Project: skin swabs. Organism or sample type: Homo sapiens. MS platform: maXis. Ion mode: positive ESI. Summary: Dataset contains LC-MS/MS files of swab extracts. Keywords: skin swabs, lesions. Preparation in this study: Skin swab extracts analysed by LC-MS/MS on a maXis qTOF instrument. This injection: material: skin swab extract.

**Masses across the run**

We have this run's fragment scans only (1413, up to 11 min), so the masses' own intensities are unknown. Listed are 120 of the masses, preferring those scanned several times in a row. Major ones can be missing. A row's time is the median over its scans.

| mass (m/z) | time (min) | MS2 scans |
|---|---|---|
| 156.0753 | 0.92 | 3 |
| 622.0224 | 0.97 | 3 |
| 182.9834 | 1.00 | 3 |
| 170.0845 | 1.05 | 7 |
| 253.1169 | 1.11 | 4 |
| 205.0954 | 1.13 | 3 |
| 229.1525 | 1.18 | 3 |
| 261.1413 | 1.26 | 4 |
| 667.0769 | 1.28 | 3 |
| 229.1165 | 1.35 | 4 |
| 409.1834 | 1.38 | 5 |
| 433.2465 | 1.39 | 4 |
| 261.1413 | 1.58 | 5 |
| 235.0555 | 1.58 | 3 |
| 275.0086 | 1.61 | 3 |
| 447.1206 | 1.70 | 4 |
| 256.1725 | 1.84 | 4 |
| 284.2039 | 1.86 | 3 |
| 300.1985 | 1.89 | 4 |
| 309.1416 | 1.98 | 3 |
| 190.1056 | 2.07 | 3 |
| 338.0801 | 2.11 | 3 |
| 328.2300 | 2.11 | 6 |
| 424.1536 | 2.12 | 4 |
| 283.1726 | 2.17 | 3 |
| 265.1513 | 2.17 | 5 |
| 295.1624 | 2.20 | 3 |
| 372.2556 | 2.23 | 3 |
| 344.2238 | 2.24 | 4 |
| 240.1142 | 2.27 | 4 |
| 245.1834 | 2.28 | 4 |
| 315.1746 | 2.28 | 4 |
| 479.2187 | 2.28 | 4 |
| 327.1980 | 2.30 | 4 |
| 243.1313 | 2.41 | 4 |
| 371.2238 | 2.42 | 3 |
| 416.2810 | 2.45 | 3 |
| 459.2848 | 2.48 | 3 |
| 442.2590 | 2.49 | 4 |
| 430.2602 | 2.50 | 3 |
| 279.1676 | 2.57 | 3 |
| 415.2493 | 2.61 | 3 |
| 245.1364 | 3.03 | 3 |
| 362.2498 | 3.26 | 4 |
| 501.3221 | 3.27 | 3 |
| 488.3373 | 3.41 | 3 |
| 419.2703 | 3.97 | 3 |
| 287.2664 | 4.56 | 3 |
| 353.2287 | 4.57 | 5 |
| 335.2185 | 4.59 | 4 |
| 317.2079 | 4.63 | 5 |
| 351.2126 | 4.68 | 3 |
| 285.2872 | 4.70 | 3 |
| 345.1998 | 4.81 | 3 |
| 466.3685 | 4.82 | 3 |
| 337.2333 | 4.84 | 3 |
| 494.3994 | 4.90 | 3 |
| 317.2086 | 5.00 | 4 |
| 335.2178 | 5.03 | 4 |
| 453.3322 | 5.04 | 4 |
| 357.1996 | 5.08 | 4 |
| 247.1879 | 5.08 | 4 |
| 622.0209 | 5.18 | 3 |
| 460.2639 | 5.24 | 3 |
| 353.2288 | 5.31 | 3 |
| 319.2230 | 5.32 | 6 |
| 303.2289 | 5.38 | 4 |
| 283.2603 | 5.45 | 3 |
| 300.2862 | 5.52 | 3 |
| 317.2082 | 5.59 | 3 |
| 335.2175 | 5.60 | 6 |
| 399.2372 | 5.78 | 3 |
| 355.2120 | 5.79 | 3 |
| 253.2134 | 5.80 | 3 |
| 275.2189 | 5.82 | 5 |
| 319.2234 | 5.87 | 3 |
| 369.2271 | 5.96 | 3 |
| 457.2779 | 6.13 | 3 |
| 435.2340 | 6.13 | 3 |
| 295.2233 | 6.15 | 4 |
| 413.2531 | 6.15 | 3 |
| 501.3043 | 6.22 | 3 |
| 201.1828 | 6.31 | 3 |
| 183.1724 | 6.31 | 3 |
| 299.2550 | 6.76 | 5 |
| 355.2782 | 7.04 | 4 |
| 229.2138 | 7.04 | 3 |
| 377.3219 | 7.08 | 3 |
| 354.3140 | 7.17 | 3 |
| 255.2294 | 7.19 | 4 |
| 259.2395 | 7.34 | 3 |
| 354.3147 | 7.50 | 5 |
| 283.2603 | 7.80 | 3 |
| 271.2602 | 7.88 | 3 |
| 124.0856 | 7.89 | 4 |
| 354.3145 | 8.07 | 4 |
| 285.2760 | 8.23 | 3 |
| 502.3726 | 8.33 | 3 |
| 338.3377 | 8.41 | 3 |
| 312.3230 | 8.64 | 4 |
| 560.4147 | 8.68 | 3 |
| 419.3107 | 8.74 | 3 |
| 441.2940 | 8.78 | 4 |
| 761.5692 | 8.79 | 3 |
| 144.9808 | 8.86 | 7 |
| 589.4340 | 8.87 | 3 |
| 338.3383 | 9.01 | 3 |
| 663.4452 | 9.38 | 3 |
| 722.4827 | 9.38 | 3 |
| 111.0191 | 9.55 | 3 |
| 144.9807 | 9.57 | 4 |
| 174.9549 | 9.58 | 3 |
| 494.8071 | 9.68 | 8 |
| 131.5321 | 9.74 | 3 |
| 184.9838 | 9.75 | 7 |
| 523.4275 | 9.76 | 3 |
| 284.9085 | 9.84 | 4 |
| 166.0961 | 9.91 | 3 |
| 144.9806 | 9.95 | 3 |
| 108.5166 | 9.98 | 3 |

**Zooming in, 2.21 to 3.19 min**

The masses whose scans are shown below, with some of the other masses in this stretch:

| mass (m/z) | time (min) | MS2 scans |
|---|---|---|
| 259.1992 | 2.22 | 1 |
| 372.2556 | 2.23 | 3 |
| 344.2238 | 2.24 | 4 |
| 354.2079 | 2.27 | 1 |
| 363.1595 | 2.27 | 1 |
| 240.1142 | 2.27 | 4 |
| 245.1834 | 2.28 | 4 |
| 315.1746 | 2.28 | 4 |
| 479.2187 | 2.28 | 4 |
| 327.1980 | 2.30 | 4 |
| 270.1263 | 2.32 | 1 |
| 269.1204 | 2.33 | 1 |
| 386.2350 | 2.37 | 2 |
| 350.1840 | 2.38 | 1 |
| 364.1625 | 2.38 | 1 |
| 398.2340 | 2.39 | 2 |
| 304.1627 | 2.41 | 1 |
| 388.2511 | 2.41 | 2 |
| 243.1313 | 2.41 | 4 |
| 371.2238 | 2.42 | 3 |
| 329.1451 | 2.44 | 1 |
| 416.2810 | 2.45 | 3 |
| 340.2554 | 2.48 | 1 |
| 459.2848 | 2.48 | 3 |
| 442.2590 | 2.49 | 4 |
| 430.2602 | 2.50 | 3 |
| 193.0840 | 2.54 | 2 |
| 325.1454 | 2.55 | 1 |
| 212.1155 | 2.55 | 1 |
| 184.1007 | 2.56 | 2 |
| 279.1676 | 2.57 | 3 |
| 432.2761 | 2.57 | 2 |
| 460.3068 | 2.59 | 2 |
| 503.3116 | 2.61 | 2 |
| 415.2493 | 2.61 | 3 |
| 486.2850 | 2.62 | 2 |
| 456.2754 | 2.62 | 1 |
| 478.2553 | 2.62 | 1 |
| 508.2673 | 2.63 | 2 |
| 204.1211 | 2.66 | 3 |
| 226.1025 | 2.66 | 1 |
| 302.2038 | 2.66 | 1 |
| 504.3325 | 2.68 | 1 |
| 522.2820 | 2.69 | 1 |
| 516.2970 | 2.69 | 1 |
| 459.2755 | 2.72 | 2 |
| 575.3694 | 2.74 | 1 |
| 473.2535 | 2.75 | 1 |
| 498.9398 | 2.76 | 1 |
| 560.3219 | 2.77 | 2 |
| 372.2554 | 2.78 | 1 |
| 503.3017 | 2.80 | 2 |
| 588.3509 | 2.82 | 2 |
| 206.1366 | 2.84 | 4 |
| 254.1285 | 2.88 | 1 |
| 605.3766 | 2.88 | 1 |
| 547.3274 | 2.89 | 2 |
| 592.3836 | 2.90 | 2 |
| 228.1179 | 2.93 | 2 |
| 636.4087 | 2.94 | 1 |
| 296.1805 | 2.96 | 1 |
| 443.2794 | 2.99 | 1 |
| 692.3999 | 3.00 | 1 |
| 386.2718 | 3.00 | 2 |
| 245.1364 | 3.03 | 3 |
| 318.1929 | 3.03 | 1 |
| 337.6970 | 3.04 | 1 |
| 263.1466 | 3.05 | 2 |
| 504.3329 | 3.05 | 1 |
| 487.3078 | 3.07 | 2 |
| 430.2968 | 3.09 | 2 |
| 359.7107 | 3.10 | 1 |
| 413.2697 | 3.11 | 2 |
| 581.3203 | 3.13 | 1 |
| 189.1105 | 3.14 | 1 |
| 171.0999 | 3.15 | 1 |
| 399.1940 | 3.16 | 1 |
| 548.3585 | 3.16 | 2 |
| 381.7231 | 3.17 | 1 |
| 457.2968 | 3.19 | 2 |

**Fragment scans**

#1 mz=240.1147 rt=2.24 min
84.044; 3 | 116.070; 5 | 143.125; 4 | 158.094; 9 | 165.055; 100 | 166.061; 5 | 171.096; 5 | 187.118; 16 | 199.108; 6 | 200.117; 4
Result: Ranked ion formulas (unconfirmed): C14H14N3O+, score 0.14.

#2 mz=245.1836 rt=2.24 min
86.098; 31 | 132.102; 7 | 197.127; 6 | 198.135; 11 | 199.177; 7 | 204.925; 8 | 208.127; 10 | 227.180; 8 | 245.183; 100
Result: Tentative composition C12H25N2O3+. (p = 0.66).
Structure candidates for C12H24N2O3 [M+H]+, most likely first:
Leucylleucine, CC(C)CC(N)C(=O)NC(CC(C)C)C(=O)O 0.38
H-Leu-Ile-OH, CCC(C)C(NC(=O)C(N)CC(C)C)C(=O)O 0.04
other 0.58
Assigned peaks:
245.183 = precursor
197.127 = C10H17N2O2+
132.102 = C6H14NO2+
86.098 = C5H12N+

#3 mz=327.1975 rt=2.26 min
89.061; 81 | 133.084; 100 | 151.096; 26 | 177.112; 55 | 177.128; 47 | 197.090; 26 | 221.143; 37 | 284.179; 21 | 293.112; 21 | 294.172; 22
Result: Low-mass fragments fit 89.061 C4H9O2+.

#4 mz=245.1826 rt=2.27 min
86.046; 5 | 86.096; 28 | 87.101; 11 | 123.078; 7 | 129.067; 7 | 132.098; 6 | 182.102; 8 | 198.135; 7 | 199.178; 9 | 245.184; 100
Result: Tentative composition C12H25N2O3+. A better scan would help confirm this. (p = 0.70).
Structure candidates for C12H24N2O3 [M+H]+, most likely first:
Leucylleucine, CC(C)CC(N)C(=O)NC(CC(C)C)C(=O)O 0.24
H-Leu-Ile-OH, CCC(C)C(NC(=O)C(N)CC(C)C)C(=O)O 0.03
other 0.73
Assigned peaks:
245.184 = precursor
199.178 = C11H23N2O+
129.067 = C5H9N2O2+
123.078 = C3H11N2O3+
86.096 = C5H12N+

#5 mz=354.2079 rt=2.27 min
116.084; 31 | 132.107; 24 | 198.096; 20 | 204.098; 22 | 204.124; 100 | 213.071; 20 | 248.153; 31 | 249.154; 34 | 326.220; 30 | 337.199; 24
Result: C15H32NO8+; most likely C15H31NO8 as [M+H]+. No structure assigned. A better scan would help confirm this. (p = 0.77).
Assigned peaks:
326.220 = C14H32NO7+
204.124 = C9H18NO4+
198.096 = C6H16NO6+

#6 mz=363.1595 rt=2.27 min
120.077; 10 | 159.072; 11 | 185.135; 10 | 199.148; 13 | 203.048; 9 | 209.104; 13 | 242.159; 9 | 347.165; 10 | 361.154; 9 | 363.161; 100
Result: Tentative composition C15H24N4NaO5+. This ion alone may not settle the call.

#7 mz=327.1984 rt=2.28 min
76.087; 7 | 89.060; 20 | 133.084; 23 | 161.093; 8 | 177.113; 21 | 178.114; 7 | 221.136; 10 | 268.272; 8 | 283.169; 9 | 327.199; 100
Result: Low-mass fragments fit 89.060 C4H9O2+, 76.087 C2H10N3+.

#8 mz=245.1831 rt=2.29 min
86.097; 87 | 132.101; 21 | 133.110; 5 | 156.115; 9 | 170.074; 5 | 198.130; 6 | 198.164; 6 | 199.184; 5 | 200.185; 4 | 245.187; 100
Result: C12H25N2O3+; most likely C12H24N2O3 as [M+H]+. No structure assigned. (p = 0.72).
Assigned peaks:
245.187 = precursor
132.101 = C6H14NO2+
86.097 = C5H12N+

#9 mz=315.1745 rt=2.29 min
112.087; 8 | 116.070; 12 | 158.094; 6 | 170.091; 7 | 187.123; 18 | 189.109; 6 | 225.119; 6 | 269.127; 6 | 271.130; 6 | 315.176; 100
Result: Low-mass fragments fit 116.070 C5H10NO2+.

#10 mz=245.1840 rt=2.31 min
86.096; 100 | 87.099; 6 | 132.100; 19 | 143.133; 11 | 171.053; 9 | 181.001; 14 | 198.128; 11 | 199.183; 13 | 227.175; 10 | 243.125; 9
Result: [M+H]+ of C12H24N2O3; a weak lead is Leucylleucine, CC(C)CC(N)C(=O)NC(CC(C)C)C(=O)O or something close to it. A better scan would help confirm this. (p = 0.66).
Structure candidates for C12H24N2O3 [M+H]+, most likely first:
Leucylleucine, CC(C)CC(N)C(=O)NC(CC(C)C)C(=O)O 0.35
H-Leu-Ile-OH, CCC(C)C(NC(=O)C(N)CC(C)C)C(=O)O 0.04
other 0.61
Assigned peaks:
227.175 = C12H23N2O2+
86.096 = C5H12N+

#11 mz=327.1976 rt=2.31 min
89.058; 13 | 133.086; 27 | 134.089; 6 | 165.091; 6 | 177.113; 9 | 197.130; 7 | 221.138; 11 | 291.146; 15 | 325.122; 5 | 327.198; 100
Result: Tentatively heptaethylene glycol, OCCOCCOCCOCCOCCOCCOCCO (C14H30O8, [M+H]+). (p = 0.64). Class: Organooxygen compounds. A better scan would help confirm this.
Structure candidates for C14H30O8 [M+H]+, most likely first:
heptaethylene glycol, OCCOCCOCCOCCOCCOCCOCCO 0.64
other 0.36
Assigned peaks:
327.198 = precursor
221.138 = C10H21O5+
177.113 = C8H17O4+
165.091 = C10H13O2+
133.086 = C6H13O3+
89.058 = C4H9O2+

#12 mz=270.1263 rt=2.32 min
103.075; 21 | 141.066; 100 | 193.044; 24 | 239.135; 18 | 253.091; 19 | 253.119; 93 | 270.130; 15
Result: Ranked ion formulas (unconfirmed): C15H16N3O2+, score 0.09.

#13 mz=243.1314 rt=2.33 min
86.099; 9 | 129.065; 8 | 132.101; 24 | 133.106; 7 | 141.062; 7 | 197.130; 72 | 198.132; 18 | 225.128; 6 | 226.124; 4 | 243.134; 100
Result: C11H19N2O4+; most likely C11H18N2O4 as [M+H]+. No structure assigned. (p = 0.81). Class: Carboxylic acids and derivatives.
Structure candidates for C11H18N2O4 [M+H]+, most likely first:
Pyroglutamylleucine, CC(C)CC(NC(=O)C1CCC(=O)N1)C(=O)O 0.43
PyroglutamylIsoleucine, CCC(C)C(NC(=O)C1CCC(=O)N1)C(=O)O 0.09
other 0.48
Assigned peaks:
243.134 = precursor
197.130 = C10H17N2O2+
132.101 = C6H14NO2+
129.065 = C5H9N2O2+

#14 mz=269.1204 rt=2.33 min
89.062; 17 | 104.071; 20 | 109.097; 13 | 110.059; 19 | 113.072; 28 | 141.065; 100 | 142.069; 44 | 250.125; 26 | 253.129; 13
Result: Low-mass fragments fit 113.072 C5H9N2O+, 104.071 C4H10NO2+.

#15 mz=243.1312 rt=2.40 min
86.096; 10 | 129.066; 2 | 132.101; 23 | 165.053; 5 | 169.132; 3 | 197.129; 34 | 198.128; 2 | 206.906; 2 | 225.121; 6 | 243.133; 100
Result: [M+H]+ of C11H18N2O4; a weak lead is Pyroglutamylleucine, CC(C)CC(NC(=O)C1CCC(=O)N1)C(=O)O or something close to it. (p = 0.51). Class: Carboxylic acids and derivatives.
Structure candidates for C11H18N2O4 [M+H]+, most likely first:
Pyroglutamylleucine, CC(C)CC(NC(=O)C1CCC(=O)N1)C(=O)O 0.43
PyroglutamylIsoleucine, CCC(C)C(NC(=O)C1CCC(=O)N1)C(=O)O 0.09
other 0.48
Assigned peaks:
243.133 = precursor
225.121 = C11H17N2O3+
197.129 = C10H17N2O2+
169.132 = C9H17N2O+
165.053 = C9H9O3+
132.101 = C6H14NO2+
129.066 = C5H9N2O2+
86.096 = C5H12N+

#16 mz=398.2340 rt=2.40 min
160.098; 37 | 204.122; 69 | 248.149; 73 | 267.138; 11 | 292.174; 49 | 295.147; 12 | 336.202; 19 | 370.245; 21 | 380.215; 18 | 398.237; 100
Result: Tentative composition C17H36NO9+. A better scan would help confirm this. (p = 0.70).
Assigned peaks:
398.237 = precursor
370.245 = C16H36NO8+
336.202 = C15H30NO7+
292.174 = C13H26NO6+
248.149 = C11H22NO5+
204.122 = C9H18NO4+
160.098 = C7H14NO3+

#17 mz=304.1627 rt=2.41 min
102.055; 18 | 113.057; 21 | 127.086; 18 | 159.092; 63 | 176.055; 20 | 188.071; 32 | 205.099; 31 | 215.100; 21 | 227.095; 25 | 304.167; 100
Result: Tentative composition C16H22N3O3+. A better scan would help confirm this. (p = 0.75).
Assigned peaks:
304.167 = precursor
205.099 = C11H13N2O2+
188.071 = C11H10NO2+
159.092 = C10H11N2+
127.086 = C6H11N2O+
102.055 = C4H8NO2+

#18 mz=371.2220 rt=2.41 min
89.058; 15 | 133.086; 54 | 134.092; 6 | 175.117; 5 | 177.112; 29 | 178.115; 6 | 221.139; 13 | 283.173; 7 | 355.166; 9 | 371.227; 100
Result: Likely Octaethylene glycol, OCCOCCOCCOCCOCCOCCOCCOCCO (C16H34O9, [M+H]+). (p = 0.83).
Structure candidates for C16H34O9 [M+H]+, most likely first:
Octaethylene glycol, OCCOCCOCCOCCOCCOCCOCCOCCO 0.83
other 0.17
Assigned peaks:
371.227 = precursor
283.173 = C12H27O7+ from *OCCOCCOCCOCCOCCOCCO
221.139 = C10H21O5+ from *CCOCCOCCOCCOCCO
177.112 = C8H17O4+ from *CCOCCOCCOCCO
133.086 = C6H13O3+ from *CCOCCOCCO
89.058 = C4H9O2+ from *CCOCCO

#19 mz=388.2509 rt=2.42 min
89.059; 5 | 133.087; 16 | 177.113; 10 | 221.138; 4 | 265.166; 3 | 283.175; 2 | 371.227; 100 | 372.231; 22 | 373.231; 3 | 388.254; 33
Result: Appears at about the same time as scan 18, and the two masses fit one molecule, C16H34O9, as [M+H]+ there and [M+NH4]+ here. So this ion is probably C16H38NO9+.
Assigned peaks:
388.254 = precursor
371.227 = C16H35O9+
177.113 = C8H17O4+
133.087 = C6H13O3+
89.059 = C4H9O2+

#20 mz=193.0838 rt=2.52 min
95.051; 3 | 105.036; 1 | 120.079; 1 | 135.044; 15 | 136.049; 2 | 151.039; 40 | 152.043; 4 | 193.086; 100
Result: Composition C11H13O3+; not identified further. (p = 0.98).
Assigned peaks:
193.086 = precursor
151.039 = C8H7O3+
135.044 = C8H7O2+

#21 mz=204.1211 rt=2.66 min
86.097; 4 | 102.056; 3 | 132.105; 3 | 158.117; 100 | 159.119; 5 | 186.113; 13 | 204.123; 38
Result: Composition C9H18NO4+; not identified further. (p = 0.92).
Assigned peaks:
204.123 = precursor
186.113 = C9H16NO3+
158.117 = C8H16NO2+
86.097 = C5H12N+

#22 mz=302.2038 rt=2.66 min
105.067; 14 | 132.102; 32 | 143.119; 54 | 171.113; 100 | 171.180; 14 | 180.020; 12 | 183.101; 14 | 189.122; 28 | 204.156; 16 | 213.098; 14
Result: Tentative composition C14H28N3O4+. A better scan would help confirm this. (p = 0.67).
Structure candidates for C14H27N3O4 [M+H]+, most likely first:
CC(C)CC(N)C(=O)NCC(=O)NC(CC(C)C)C(=O)O 0.05
Gly-Leu-Leu, CC(C)CC(NC(=O)C(CC(C)C)NC(=O)CN)C(=O)O 0.04
Gly-Leu-Ile, CCC(C)C(NC(=O)C(CC(C)C)NC(=O)CN)C(=O)O 0.04
other 0.87
Assigned peaks:
189.122 = C8H17N2O3+
183.101 = C10H15O3+
171.113 = C8H15N2O2+
143.119 = C7H15N2O+
132.102 = C6H14NO2+
105.067 = C3H9N2O2+

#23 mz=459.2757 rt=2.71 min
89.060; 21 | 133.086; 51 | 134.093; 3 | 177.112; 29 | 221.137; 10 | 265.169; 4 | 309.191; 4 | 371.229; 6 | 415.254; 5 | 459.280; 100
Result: [M+H]+, C20H42O11, OCCOCCOCCOCCOCCOCCOCCOCCOCCOCCO, decaethylene glycol [level 2].
Assigned peaks:
459.280 = precursor
415.254 = C18H39O10+
371.229 = C16H35O9+ from *OCCOCCOCCOCCOCCOCCOCCOCCO
309.191 = C14H29O7+ from *CCOCCOCCOCCOCCOCCOCCO
221.137 = C10H21O5+ from *CCOCCOCCOCCOCCO
177.112 = C8H17O4+ from *CCOCCOCCOCCO
133.086 = C6H13O3+ from *CCOCCOCCO
89.060 = C4H9O2+ from *CCOCCO

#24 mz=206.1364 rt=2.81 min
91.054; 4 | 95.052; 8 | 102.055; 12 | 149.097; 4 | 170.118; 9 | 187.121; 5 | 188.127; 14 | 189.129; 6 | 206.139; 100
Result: Tentative composition C9H20NO4+. A better scan would help confirm this. (p = 0.66).
Structure candidates for C9H19NO4 [M+H]+, most likely first:
Dexpanthenol, CC(C)(CO)C(O)C(=O)NCCCO 0.31
CC(NCCCCCC(=O)O)C(O)O 0.09
CCCC(O)C1NC(CO)C(O)C1O 0.03
other 0.57
Assigned peaks:
206.139 = precursor
188.127 = C9H18NO3+
170.118 = C9H16NO2+
102.055 = C4H8NO2+
91.054 = C7H7+

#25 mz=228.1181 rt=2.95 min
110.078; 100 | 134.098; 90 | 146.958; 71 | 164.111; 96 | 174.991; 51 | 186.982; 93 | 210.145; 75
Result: Composition C9H19NNaO4+; not identified further. This ion alone may not settle the call.

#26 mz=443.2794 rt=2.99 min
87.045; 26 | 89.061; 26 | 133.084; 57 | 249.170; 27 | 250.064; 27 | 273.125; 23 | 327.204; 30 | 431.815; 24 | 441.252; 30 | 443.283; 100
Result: Low-mass fragments fit 89.061 C4H9O2+, 87.045 C4H7O2+.

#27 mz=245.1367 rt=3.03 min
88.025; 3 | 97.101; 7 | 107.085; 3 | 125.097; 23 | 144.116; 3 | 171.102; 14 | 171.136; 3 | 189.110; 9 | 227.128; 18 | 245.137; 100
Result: Composition C12H21O5+; not identified further. (p = 1.00).
Assigned peaks:
245.137 = precursor
227.128 = C12H19O4+
171.136 = C10H19O2+
171.102 = C9H15O3+
125.097 = C8H13O+
107.085 = C8H11+
97.101 = C7H13+

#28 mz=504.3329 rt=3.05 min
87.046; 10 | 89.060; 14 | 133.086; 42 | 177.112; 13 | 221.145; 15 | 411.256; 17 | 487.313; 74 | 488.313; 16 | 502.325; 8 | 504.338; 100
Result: Low-mass fragments fit 89.060 C4H9O2+. Ranked ion formulas (unconfirmed): C26H50NO6S+, score 0.11.

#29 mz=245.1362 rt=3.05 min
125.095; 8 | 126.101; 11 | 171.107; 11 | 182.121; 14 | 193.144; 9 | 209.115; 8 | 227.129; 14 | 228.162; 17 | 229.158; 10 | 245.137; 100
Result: Composition C12H21O5+; not identified further. A better scan would help confirm this.

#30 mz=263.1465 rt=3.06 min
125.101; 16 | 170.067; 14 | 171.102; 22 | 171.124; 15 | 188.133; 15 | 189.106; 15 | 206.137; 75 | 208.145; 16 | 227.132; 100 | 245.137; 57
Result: Tentative composition C12H23O6+. A better scan would help confirm this. Much of the strong signal is not assigned to this ion.

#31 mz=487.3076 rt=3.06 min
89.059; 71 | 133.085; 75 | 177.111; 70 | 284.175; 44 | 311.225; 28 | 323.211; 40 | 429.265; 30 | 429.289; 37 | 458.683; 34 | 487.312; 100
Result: Low-mass fragments fit 89.059 C4H9O2+.

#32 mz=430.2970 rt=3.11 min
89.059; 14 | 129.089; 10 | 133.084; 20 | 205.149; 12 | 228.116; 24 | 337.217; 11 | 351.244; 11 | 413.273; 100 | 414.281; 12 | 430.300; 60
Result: Neutral losses: NH3 to 413.273. Low-mass fragments fit 89.059 C4H9O2+.

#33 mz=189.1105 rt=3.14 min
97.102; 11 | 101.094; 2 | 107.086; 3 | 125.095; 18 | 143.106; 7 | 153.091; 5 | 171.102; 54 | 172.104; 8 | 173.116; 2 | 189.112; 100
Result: C9H16O4, seen as [M+H]+. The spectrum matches Azelaic acid, O=C(O)CCCCCCCC(=O)O (MSI level 2).
Assigned peaks:
189.112 = precursor
171.102 = C9H15O3+
153.091 = C9H13O2+
143.106 = C8H15O2+
125.095 = C8H13O+
107.086 = C8H11+
101.094 = C6H13O+
97.102 = C7H13+

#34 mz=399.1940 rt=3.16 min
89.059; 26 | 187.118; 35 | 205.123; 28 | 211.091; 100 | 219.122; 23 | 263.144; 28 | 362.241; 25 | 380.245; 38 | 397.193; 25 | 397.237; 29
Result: Comes out with scan 33, and the two masses fit one molecule, C9H16O4, as [M+H]+ there and [2M+Na]+ here. That would make the ion C18H32NaO8+.

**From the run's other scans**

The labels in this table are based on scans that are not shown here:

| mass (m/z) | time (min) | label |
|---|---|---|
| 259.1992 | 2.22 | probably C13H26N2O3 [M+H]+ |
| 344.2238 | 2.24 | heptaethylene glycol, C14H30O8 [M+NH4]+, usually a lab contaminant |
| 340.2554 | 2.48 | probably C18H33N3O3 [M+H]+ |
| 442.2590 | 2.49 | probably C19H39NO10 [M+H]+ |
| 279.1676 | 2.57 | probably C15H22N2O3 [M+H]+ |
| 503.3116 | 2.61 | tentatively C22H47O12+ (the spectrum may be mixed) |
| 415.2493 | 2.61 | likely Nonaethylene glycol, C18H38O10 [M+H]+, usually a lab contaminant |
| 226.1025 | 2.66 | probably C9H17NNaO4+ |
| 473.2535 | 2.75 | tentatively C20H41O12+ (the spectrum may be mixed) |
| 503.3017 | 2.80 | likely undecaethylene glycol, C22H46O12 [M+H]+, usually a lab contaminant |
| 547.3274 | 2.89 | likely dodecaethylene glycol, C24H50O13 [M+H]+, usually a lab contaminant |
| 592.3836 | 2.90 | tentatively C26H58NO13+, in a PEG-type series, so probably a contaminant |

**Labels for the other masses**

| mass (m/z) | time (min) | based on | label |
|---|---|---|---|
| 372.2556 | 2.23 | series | probably an ethoxylated polymer, in a series 44.026 Da apart in neutral mass |
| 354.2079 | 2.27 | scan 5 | probably C15H31NO8 [M+H]+ |
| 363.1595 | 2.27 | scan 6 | tentatively C15H24N4NaO5+ |
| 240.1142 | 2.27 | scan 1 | unassigned |
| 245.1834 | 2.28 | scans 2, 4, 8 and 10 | tentatively Leucylleucine or an isomer, C12H24N2O3 [M+H]+ |
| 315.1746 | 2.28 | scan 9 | unassigned |
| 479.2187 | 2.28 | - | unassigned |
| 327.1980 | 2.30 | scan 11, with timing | probably [M+H]+ of the molecule that gives 344.2238 (heptaethylene glycol), usually a lab contaminant |
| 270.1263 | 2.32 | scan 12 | unassigned |
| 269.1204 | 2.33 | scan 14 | unassigned |
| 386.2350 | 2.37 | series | probably an ethoxylated polymer, in a series 44.026 Da apart in neutral mass |
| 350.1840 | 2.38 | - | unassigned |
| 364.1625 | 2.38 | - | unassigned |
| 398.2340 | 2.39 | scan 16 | tentatively C17H36NO9+ |
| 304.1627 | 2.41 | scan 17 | tentatively C16H22N3O3+ |
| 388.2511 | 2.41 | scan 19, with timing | probably [M+NH4]+ of the molecule that gives 371.2238 (likely Octaethylene glycol), usually a lab contaminant |
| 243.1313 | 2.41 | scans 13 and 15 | tentatively Pyroglutamylleucine or an isomer, C11H18N2O4 [M+H]+ |
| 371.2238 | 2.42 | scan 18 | likely Octaethylene glycol, C16H34O9 [M+H]+, usually a lab contaminant |
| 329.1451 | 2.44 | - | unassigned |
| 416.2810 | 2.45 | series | probably an ethoxylated polymer, in a series 44.026 Da apart in neutral mass |
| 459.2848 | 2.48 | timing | probably [M+NH4]+ of the molecule that gives 442.2590 (C19H39NO10) |
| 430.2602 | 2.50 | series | probably an ethoxylated polymer, in a series 44.026 Da apart in neutral mass |
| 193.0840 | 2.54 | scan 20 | C11H13O3+ |
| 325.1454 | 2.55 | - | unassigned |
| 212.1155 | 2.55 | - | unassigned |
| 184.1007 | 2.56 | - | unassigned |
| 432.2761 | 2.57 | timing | probably [M+NH4]+ of the molecule that gives 415.2493 (likely Nonaethylene glycol), usually a lab contaminant |
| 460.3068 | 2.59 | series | probably an ethoxylated polymer, in a series 44.026 Da apart in neutral mass |
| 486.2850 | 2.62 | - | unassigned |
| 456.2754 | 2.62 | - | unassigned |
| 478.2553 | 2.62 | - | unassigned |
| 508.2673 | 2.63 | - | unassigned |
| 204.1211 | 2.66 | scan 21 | C9H18NO4+ |
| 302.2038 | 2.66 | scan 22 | tentatively C14H28N3O4+ |
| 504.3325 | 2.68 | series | probably an ethoxylated polymer, in a series 44.026 Da apart in neutral mass |
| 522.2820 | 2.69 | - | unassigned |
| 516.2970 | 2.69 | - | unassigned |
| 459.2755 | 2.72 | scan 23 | putatively decaethylene glycol, C20H42O11 [M+H]+, usually a lab contaminant |
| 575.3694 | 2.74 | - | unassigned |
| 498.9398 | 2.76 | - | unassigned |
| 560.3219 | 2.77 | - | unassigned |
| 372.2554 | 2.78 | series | probably an ethoxylated polymer, in a series 44.026 Da apart in neutral mass |
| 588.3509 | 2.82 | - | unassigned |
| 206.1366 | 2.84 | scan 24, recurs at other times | tentatively C9H20NO4+ (perhaps background, or a peak's tail) |
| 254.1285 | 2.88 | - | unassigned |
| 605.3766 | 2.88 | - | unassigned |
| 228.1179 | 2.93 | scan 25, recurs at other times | probably C9H19NNaO4+ (perhaps background, or a peak's tail) |
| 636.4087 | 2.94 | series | probably an ethoxylated polymer, in a series 44.026 Da apart in neutral mass |
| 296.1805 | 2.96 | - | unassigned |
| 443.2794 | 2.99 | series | probably an ethoxylated polymer, in a series 44.026 Da apart in neutral mass |
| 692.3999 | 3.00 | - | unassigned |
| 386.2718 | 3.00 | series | probably an ethoxylated polymer, in a series 44.026 Da apart in neutral mass |
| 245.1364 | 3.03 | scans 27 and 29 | C12H21O5+ |
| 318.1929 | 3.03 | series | probably an ethoxylated polymer, in a series 44.026 Da apart in neutral mass |
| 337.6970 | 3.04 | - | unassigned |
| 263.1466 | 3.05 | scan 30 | tentatively C12H23O6+ (the spectrum may be mixed) |
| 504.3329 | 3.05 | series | probably an ethoxylated polymer, in a series 44.026 Da apart in neutral mass |
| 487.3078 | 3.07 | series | probably an ethoxylated polymer, in a series 44.026 Da apart in neutral mass |
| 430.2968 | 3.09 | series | probably an ethoxylated polymer, in a series 44.026 Da apart in neutral mass |
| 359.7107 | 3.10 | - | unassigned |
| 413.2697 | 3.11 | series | probably an ethoxylated polymer, in a series 44.026 Da apart in neutral mass |
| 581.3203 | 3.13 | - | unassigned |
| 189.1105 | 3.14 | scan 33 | putatively Azelaic acid, C9H16O4 [M+H]+ |
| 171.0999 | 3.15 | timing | probably [M+H-H2O]+ of the molecule that gives 189.1105 (putatively Azelaic acid) |
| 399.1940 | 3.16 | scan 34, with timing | probably [2M+Na]+ of the molecule that gives 189.1105 (putatively Azelaic acid) |
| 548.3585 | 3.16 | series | probably an ethoxylated polymer, in a series 44.026 Da apart in neutral mass |
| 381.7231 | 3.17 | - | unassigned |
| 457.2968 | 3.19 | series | probably an ethoxylated polymer, in a series 44.026 Da apart in neutral mass |

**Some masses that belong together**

- At 2.24 min, 2 masses probably come from one molecule, heptaethylene glycol (C14H30O8), usually a lab contaminant: 344.2238 [M+NH4]+ and 327.1980 [M+H]+.
- At 2.42 min, 2 masses probably come from one molecule, likely Octaethylene glycol (C16H34O9), usually a lab contaminant: 371.2238 [M+H]+ and 388.2511 [M+NH4]+.
- At 2.49 min, 2 masses probably come from one molecule, C19H39NO10: 442.2590 [M+H]+ and 459.2848 [M+NH4]+.
- At 2.61 min, 2 masses probably come from one molecule, likely Nonaethylene glycol (C18H38O10), usually a lab contaminant: 415.2493 [M+H]+ and 432.2761 [M+NH4]+.
- At 3.14 min, 3 masses probably come from one molecule, putatively Azelaic acid (C9H16O4): 189.1105 [M+H]+, 171.0999 [M+H-H2O]+ and 399.1940 [2M+Na]+.